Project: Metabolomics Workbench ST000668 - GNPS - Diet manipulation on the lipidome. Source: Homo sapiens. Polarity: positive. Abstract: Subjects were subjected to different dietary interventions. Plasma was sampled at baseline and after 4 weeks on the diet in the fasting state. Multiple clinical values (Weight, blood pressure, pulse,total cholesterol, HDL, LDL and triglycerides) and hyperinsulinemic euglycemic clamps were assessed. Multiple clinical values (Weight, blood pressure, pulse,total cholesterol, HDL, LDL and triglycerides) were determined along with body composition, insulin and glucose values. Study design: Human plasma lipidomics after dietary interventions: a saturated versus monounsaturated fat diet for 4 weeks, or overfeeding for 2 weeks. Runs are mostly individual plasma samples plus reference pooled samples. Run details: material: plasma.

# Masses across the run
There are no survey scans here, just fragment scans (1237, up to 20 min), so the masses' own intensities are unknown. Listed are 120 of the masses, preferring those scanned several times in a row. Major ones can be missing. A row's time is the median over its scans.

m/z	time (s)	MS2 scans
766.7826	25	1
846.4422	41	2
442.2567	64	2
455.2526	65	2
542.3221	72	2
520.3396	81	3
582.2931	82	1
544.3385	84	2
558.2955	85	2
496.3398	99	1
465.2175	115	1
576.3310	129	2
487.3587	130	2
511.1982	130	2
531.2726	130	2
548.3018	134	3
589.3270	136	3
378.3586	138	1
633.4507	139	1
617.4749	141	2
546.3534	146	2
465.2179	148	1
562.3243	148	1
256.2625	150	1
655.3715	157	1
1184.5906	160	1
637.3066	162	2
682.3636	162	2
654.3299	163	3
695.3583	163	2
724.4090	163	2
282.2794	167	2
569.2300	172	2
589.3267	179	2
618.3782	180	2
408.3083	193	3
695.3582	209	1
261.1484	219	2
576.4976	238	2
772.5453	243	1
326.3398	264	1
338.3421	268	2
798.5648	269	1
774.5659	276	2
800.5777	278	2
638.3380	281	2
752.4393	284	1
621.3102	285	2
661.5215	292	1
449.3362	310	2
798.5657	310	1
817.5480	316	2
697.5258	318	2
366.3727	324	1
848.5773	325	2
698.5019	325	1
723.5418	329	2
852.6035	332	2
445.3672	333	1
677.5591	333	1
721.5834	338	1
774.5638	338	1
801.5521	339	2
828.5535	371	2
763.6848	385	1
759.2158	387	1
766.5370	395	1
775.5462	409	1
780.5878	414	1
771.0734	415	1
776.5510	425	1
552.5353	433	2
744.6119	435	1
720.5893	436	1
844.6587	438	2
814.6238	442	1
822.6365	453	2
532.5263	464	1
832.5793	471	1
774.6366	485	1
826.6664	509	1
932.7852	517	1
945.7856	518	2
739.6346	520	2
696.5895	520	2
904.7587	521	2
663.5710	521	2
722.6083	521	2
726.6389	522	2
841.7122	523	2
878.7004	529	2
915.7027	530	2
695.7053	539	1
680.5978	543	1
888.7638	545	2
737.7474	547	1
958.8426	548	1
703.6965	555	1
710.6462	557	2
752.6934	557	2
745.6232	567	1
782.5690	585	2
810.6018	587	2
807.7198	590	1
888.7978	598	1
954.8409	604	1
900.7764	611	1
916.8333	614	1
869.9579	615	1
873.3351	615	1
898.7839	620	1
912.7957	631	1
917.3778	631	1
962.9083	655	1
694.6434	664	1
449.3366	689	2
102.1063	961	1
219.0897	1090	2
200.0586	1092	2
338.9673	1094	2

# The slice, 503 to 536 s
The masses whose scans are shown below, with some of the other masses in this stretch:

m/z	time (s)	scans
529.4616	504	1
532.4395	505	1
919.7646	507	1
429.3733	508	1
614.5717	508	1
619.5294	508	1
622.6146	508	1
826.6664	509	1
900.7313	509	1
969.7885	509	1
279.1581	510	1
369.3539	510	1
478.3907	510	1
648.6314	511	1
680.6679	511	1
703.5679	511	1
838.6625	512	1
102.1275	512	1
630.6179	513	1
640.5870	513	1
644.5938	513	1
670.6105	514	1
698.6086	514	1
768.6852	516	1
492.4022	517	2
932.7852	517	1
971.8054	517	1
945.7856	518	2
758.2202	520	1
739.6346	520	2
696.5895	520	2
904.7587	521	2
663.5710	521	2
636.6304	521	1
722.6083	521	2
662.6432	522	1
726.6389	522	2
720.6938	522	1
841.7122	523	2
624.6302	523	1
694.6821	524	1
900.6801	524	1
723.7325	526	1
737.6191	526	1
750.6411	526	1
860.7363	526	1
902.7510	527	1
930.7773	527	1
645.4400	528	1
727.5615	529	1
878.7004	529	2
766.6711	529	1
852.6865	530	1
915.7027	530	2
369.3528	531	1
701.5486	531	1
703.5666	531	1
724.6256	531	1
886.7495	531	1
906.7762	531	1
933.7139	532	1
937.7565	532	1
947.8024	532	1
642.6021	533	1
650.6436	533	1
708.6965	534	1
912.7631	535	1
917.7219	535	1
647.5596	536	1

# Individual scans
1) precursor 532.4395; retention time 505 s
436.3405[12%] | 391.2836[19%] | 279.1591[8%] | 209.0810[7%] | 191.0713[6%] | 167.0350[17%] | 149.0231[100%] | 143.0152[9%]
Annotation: Candidate ion formulas, none certain: C30H62NO4S+, score 0.38.

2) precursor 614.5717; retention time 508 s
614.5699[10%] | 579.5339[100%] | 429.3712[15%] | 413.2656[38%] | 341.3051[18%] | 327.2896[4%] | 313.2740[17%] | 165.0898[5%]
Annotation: Likely formula C37H72O5 ([M+NH4]+, ion C37H76NO5+). Likely class: Glycerolipids.
Assigned peaks:
614.5699: C37H76NO5+ (precursor)
579.5339: C37H71O4+ loss of H2O + NH3
341.3051: C21H41O3+
327.2896: C20H39O3+
313.2740: C19H37O3+

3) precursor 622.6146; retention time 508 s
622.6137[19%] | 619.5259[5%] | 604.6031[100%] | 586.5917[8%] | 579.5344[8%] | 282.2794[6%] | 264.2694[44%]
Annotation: ceramide; Cer 18:1;O2/22:0; C40H79NO3; [M+H]+.
Assigned peaks:
622.6137: C40H80NO3+ (precursor)
604.6031: C40H78NO2+ loss of H2O
586.5917: C40H76NO+ loss of 2 H2O
282.2794: C18H36NO+
264.2694: C18H34N+

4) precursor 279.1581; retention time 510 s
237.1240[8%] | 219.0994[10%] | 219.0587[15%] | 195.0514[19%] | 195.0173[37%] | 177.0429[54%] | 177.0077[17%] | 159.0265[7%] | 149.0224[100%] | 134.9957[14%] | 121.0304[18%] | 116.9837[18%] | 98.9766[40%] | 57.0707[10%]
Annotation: Likely formula C16H22O4 ([M+H]+, ion C16H23O4+). Some main peaks are unassigned, so the spectrum may be mixed.

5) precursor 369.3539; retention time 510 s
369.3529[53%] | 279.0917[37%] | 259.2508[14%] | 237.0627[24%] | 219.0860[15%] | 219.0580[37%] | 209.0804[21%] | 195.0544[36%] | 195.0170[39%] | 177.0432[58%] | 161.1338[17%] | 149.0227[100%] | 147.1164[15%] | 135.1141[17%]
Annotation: Ion formula probably C27H45+. This scan alone may not settle the call. Some main peaks are unassigned, so the spectrum may be mixed.

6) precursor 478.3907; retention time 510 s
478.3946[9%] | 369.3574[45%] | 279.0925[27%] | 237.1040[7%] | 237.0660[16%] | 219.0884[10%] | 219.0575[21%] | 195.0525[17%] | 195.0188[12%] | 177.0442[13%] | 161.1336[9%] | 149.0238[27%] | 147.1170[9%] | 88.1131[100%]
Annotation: Ion formula C29H52NO4+; adduct and structure open. This scan alone may not settle the call.

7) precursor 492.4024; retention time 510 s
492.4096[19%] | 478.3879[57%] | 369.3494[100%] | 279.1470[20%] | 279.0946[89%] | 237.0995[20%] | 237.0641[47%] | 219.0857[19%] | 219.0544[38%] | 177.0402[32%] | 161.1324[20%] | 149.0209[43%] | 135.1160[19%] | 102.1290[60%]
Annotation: Fragments with one fitting formula: 161.1324 C12H17+.

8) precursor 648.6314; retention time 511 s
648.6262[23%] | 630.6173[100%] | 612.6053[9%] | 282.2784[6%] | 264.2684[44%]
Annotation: Fragments are those of a ceramide. Mass fits Cer 18:1;O2/24:1, C42H81NO3, as [M+H]+.
Assigned peaks:
648.6262: C42H82NO3+ (precursor)
630.6173: C42H80NO2+ loss of H2O
612.6053: C42H78NO+ loss of 2 H2O
282.2784: C18H36NO+
264.2684: C18H34N+

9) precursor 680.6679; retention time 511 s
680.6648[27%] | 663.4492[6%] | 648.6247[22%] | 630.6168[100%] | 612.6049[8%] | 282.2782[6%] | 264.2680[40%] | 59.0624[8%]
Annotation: Reads as inorganic or metal-containing ion. This scan alone may not settle the call.

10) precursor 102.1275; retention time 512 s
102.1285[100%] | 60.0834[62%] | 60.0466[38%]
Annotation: Ion formula probably C6H16N+.

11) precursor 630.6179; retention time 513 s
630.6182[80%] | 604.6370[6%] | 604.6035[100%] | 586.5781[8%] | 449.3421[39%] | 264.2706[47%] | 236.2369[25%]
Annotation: Ion formula probably C42H80NO2+.
Assigned peaks:
630.6182: C42H80NO2+ (precursor)
604.6035: C40H78NO2+ loss of C2H2
236.2369: C16H30N+

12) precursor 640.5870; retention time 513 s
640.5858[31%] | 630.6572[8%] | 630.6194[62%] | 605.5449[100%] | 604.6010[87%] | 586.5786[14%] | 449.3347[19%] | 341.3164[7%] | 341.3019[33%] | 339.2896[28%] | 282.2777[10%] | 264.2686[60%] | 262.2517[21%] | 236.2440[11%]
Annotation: Ion formula C39H78NO5+; adduct and structure open. This scan alone may not settle the call.

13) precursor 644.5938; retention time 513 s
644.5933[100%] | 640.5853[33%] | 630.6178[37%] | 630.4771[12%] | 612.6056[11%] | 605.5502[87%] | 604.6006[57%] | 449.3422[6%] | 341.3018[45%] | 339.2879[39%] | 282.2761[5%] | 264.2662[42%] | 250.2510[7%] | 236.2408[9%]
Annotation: Appears at about the same time as scan 3, and the two masses fit one molecule, C40H79NO3, as [M+H]+ there and [M+Na]+ here. The ion is then C40H79NNaO3+.

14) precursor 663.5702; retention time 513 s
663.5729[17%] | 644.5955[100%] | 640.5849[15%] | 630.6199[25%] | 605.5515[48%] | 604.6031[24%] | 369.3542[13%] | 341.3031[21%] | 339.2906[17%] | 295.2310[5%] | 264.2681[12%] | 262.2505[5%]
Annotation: Ion formula C45H75O3+; adduct and structure open. This scan alone may not settle the call. Some main peaks are unassigned, so the spectrum may be mixed.

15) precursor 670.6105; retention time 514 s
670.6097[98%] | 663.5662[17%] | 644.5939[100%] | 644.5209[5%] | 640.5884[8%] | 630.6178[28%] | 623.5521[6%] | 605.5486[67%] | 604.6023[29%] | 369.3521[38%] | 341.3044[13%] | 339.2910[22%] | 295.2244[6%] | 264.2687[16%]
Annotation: Appears at about the same time as scan 8, and together they fit one molecule, C42H81NO3, as [M+H]+ there and [M+Na]+ here. So this ion is probably C42H81NNaO3+.
Assigned peaks:
670.6097: C42H81NNaO3+ (precursor)
341.3044: C21H41O3+
339.2910: C21H39O3+
295.2244: C16H32NaO3+
264.2687: C18H34N+

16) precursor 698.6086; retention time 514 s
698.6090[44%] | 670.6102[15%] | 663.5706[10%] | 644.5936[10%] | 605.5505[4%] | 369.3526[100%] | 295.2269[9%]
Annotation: Likely formula C45H76O4 ([M+NH4]+, ion C45H80NO4+). Likely class: Steroids and steroid derivatives.
Assigned peaks:
698.6090: C45H80NO4+ (precursor)
670.6102: C44H80NO3+ loss of CO
663.5706: C45H75O3+ loss of H2O + NH3
644.5936: C42H78NO3+ loss of C3H2O
605.5505: C39H73O4+ loss of C6H7N
369.3526: C27H45+
295.2269: C18H31O3+

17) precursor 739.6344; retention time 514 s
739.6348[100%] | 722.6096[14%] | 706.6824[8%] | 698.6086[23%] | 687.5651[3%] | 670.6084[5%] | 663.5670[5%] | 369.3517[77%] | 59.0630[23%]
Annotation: Ion formula probably C47H83N2O4+. This ion alone may not settle the call.
Assigned peaks:
739.6348: C47H83N2O4+ (precursor)
722.6096: C47H80NO4+ loss of NH3
698.6086: C45H80NO4+ loss of C2H3N
663.5670: C45H75O3+ loss of C2H8N2O
369.3517: C27H45+

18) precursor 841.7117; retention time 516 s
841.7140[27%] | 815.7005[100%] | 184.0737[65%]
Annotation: Likely the lipid SM 44:2;O2 (C49H97N2O6P, [M+H]+). This scan alone may not settle the call.
Assigned peaks:
841.7140: C49H98N2O6P+ (precursor)
815.7005: C47H96N2O6P+ loss of C2H2
184.0737: C5H15NO4P+

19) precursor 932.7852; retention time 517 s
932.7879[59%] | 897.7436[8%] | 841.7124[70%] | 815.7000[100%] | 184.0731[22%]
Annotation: Ion formula probably C57H104NO8+. The selected precursor is its M+2 isotope peak.

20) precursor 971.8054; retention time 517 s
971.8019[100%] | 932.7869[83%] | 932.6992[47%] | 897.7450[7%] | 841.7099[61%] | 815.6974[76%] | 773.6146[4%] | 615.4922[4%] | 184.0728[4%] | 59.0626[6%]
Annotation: Ion formula probably C59H107N2O8+. This ion alone may not settle the call.
Assigned peaks:
971.8019: C59H107N2O8+ (precursor)
932.7869: C57H106NO8+ loss of C2HN
841.7099: C57H93O4+
815.6974: C51H93NO6+•
615.4922: C34H67N2O7+

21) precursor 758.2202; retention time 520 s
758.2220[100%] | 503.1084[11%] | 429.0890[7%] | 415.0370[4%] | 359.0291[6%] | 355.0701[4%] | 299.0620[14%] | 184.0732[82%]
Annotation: Reads as siloxane background ion.

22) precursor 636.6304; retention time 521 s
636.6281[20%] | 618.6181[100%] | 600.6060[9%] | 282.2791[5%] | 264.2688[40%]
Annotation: The fragments point to ceramide: Cer 18:1;O2/23:0, C41H81NO3, [M+H]+.
Assigned peaks:
636.6281: C41H82NO3+ (precursor)
618.6181: C41H80NO2+ loss of H2O
600.6060: C41H78NO+ loss of 2 H2O
282.2791: C18H36NO+
264.2688: C18H34N+

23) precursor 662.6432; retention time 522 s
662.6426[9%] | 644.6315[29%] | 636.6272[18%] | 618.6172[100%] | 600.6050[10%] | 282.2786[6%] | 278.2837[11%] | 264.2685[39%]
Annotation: Lipid: Cer 18:1;O2/25:1 (C43H83NO3, [M+H]+). Double-bond positions are not determined.
Assigned peaks:
662.6426: C43H84NO3+ (precursor)
644.6315: C43H82NO2+ loss of H2O
636.6272: C41H82NO3+ loss of C2H2
618.6172: C41H80NO2+ loss of C2H4O
600.6050: C41H78NO+ loss of C2H6O2
282.2786: C18H36NO+
278.2837: C19H36N+
264.2685: C18H34N+

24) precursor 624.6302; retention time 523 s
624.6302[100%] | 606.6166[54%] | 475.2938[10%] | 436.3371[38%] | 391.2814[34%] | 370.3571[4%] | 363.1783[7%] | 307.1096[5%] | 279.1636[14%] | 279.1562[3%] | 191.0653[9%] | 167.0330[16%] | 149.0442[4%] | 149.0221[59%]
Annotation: Ion formula probably C40H82NO3+.

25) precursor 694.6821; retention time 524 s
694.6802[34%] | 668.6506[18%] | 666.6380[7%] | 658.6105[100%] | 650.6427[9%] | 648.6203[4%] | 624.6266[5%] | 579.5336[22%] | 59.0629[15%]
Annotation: Reads as inorganic or metal-containing ion.

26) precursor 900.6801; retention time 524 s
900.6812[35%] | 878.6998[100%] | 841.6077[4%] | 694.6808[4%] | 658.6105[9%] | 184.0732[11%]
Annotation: Ion formula probably C52H96NNaO7P+. This ion alone may not settle the call. Some main peaks are unassigned, so the spectrum may be mixed.

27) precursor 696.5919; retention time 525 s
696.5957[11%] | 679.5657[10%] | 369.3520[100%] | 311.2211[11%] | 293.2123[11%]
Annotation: Likely formula C45H74O4 ([M+NH4]+, ion C45H78NO4+). Likely class: Steroids and steroid derivatives.
Assigned peaks:
696.5957: C45H78NO4+ (precursor)
679.5657: C45H75O4+ loss of NH3
369.3520: C27H45+
311.2211: C18H31O4+
293.2123: C18H29O3+

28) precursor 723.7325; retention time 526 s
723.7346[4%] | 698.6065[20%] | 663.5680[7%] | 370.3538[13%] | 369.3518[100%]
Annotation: Candidate ion formulas, none certain: C46H95N2O3+, score 0.26.

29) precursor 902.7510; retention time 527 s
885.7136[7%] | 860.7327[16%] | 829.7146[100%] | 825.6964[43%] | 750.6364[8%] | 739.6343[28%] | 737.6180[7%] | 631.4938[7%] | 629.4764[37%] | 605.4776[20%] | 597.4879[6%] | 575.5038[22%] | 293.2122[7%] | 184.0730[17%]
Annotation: Ion formula C55H100NO8+; adduct and structure open. Likely class: Glycerolipids. This scan alone may not settle the call.
Assigned peaks:
885.7136: C55H97O8+ loss of NH3
860.7327: C53H98NO7+ loss of C2H2O
829.7146: C52H95NO6+•
825.6964: C53H93O6+ loss of C2H7NO2
739.6343: C52H83O2+
631.4938: C39H67O6+
629.4764: C39H65O6+
605.4776: C37H65O6+
597.4879: C39H65O4+
575.5038: C37H67O4+
293.2122: C18H29O3+

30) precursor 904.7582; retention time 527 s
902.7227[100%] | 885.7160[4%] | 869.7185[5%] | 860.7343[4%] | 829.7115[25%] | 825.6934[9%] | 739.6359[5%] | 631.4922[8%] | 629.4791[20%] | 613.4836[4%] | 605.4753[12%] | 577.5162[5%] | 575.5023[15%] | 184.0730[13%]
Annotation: Ion formula probably C55H102NO8+. This scan alone may not settle the call.

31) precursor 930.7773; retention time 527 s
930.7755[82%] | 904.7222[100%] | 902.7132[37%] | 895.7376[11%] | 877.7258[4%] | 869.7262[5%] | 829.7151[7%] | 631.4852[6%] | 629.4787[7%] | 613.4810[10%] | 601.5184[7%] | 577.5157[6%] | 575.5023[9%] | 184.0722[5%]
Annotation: Ion formula C57H104NO8+; adduct and structure open. This scan alone may not settle the call. Some main peaks are unassigned, so the spectrum may be mixed.

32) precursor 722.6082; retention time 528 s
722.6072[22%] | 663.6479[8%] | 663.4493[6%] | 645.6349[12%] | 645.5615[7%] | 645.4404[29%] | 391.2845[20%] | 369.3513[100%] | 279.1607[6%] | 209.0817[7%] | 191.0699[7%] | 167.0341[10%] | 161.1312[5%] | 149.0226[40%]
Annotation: Likely formula C47H76O4 ([M+NH4]+, ion C47H80NO4+).
Assigned peaks:
722.6072: C47H80NO4+ (precursor)
645.5615: C45H73O2+ loss of C2H7NO2
391.2845: C24H39O4+
369.3513: C27H45+
279.1607: C16H23O4+
209.0817: C11H13O4+
191.0699: C11H11O3+
167.0341: C8H7O4+
149.0226: C8H5O3+

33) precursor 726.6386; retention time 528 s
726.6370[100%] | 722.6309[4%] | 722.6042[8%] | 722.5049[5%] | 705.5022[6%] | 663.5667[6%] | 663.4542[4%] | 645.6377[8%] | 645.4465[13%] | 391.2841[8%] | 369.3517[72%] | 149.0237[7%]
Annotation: Tentatively the lipid CE 20:2;O2 (C47H80O4, [M+NH4]+).
Assigned peaks:
726.6370: C47H84NO4+ (precursor)
391.2841: C24H39O4+
369.3517: C27H45+
149.0237: C8H5O3+

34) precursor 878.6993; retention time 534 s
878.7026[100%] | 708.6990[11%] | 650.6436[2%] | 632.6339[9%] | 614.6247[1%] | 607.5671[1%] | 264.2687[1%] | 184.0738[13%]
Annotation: [M+H]+ of PC O-44:5, C52H96NO7P (rule-based lipid annotation).
Assigned peaks:
878.7026: C52H97NO7P+ (precursor)
650.6436: C42H84NO3+
632.6339: C42H82NO2+
614.6247: C42H80NO+
607.5671: C39H75O4+
264.2687: C18H34N+
184.0738: C5H15NO4P+

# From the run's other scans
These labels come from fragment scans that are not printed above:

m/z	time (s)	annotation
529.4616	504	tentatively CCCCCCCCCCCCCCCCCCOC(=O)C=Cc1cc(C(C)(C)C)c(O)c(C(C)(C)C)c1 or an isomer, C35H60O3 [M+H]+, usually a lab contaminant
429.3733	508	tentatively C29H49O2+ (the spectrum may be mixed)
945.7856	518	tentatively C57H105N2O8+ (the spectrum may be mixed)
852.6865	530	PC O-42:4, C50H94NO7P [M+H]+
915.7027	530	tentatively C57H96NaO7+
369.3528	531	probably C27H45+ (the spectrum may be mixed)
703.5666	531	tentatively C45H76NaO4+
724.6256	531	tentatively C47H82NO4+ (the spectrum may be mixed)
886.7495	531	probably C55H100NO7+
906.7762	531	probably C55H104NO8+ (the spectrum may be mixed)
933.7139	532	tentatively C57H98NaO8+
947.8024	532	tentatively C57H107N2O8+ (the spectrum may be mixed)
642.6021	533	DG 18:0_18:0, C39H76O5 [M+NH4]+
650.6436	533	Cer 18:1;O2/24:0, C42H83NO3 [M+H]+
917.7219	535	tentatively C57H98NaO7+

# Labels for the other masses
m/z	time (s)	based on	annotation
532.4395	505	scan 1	unknown
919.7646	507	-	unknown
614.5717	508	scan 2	probably C37H72O5 [M+NH4]+
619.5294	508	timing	probably [M+Na]+ of the molecule that gives 614.5717 (C37H72O5)
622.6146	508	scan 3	Cer 18:1;O2/22:0, C40H79NO3 [M+H]+
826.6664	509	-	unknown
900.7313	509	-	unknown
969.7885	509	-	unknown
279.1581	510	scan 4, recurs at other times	probably C16H22O4 [M+H]+ (the spectrum may be mixed) (perhaps background, or a peak's tail)
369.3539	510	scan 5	tentatively C27H45+ (the spectrum may be mixed)
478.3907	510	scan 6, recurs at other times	probably C29H52NO4+ (perhaps background, or a peak's tail)
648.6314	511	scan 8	Cer 18:1;O2/24:1, C42H81NO3 [M+H]+
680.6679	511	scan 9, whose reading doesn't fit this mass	unknown
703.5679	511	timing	probably [M+Na]+ of the molecule that gives 698.6086 (C45H76O4)
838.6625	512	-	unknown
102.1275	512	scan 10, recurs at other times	tentatively C6H16N+ (perhaps background, or a peak's tail)
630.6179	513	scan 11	tentatively C42H80NO2+
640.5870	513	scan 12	probably C39H78NO5+
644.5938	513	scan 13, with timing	probably [M+Na]+ of the molecule that gives 622.6146 (Cer 18:1;O2/22:0)
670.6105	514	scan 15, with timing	probably [M+Na]+ of the molecule that gives 648.6314 (Cer 18:1;O2/24:1)
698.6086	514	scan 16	probably C45H76O4 [M+NH4]+
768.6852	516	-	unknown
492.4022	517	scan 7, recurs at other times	unknown (perhaps background, or a peak's tail)
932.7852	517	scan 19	perhaps an isotope peak of C57H104NO8+
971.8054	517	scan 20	tentatively C59H107N2O8+
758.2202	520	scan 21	probably a siloxane background ion
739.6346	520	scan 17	tentatively C47H83N2O4+
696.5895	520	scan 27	probably C45H74O4 [M+NH4]+
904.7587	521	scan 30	tentatively C55H102NO8+
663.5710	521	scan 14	probably C45H75O3+ (the spectrum may be mixed)
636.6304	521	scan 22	Cer 18:1;O2/23:0, C41H81NO3 [M+H]+
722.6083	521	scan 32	probably C47H76O4 [M+NH4]+
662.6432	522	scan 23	Cer 18:1;O2/25:1, C43H83NO3 [M+H]+
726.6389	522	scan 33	tentatively CE 20:2;O2, C47H80O4 [M+NH4]+
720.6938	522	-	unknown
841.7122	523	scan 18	likely SM 44:2;O2, C49H97N2O6P [M+H]+
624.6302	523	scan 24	tentatively C40H82NO3+
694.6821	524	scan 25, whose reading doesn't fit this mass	unknown
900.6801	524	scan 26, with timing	probably [M+Na]+ of the molecule that gives 878.7004 (PC O-44:5)
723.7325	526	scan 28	unknown
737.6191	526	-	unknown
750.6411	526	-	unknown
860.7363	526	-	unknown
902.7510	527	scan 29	probably C55H100NO8+
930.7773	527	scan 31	probably C57H104NO8+ (the spectrum may be mixed)
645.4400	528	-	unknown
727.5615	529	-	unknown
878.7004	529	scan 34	PC O-44:5, C52H96NO7P [M+H]+
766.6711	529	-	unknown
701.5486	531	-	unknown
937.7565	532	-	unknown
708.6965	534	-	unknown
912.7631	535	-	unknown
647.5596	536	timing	probably [M+Na]+ of the molecule that gives 642.6021 (DG 18:0_18:0)

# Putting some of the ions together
- At 508 s, 2 masses probably come from one molecule, C37H72O5: 614.5717 [M+NH4]+ and 619.5294 [M+Na]+.
- At 508 s, 2 masses probably come from one molecule, Cer 18:1;O2/22:0 (C40H79NO3): 622.6146 [M+H]+ and 644.5938 [M+Na]+.
- At 511 s, 2 masses probably come from one molecule, Cer 18:1;O2/24:1 (C42H81NO3): 648.6314 [M+H]+ and 670.6105 [M+Na]+.
- At 514 s, 2 masses probably come from one molecule, C45H76O4: 698.6086 [M+NH4]+ and 703.5679 [M+Na]+.
- At 529 s, 2 masses probably come from one molecule, PC O-44:5 (C52H96NO7P): 878.7004 [M+H]+ and 900.6801 [M+Na]+.
- At 533 s, 2 masses probably come from one molecule, DG 18:0_18:0 (C39H76O5): 642.6021 [M+NH4]+ and 647.5596 [M+Na]+.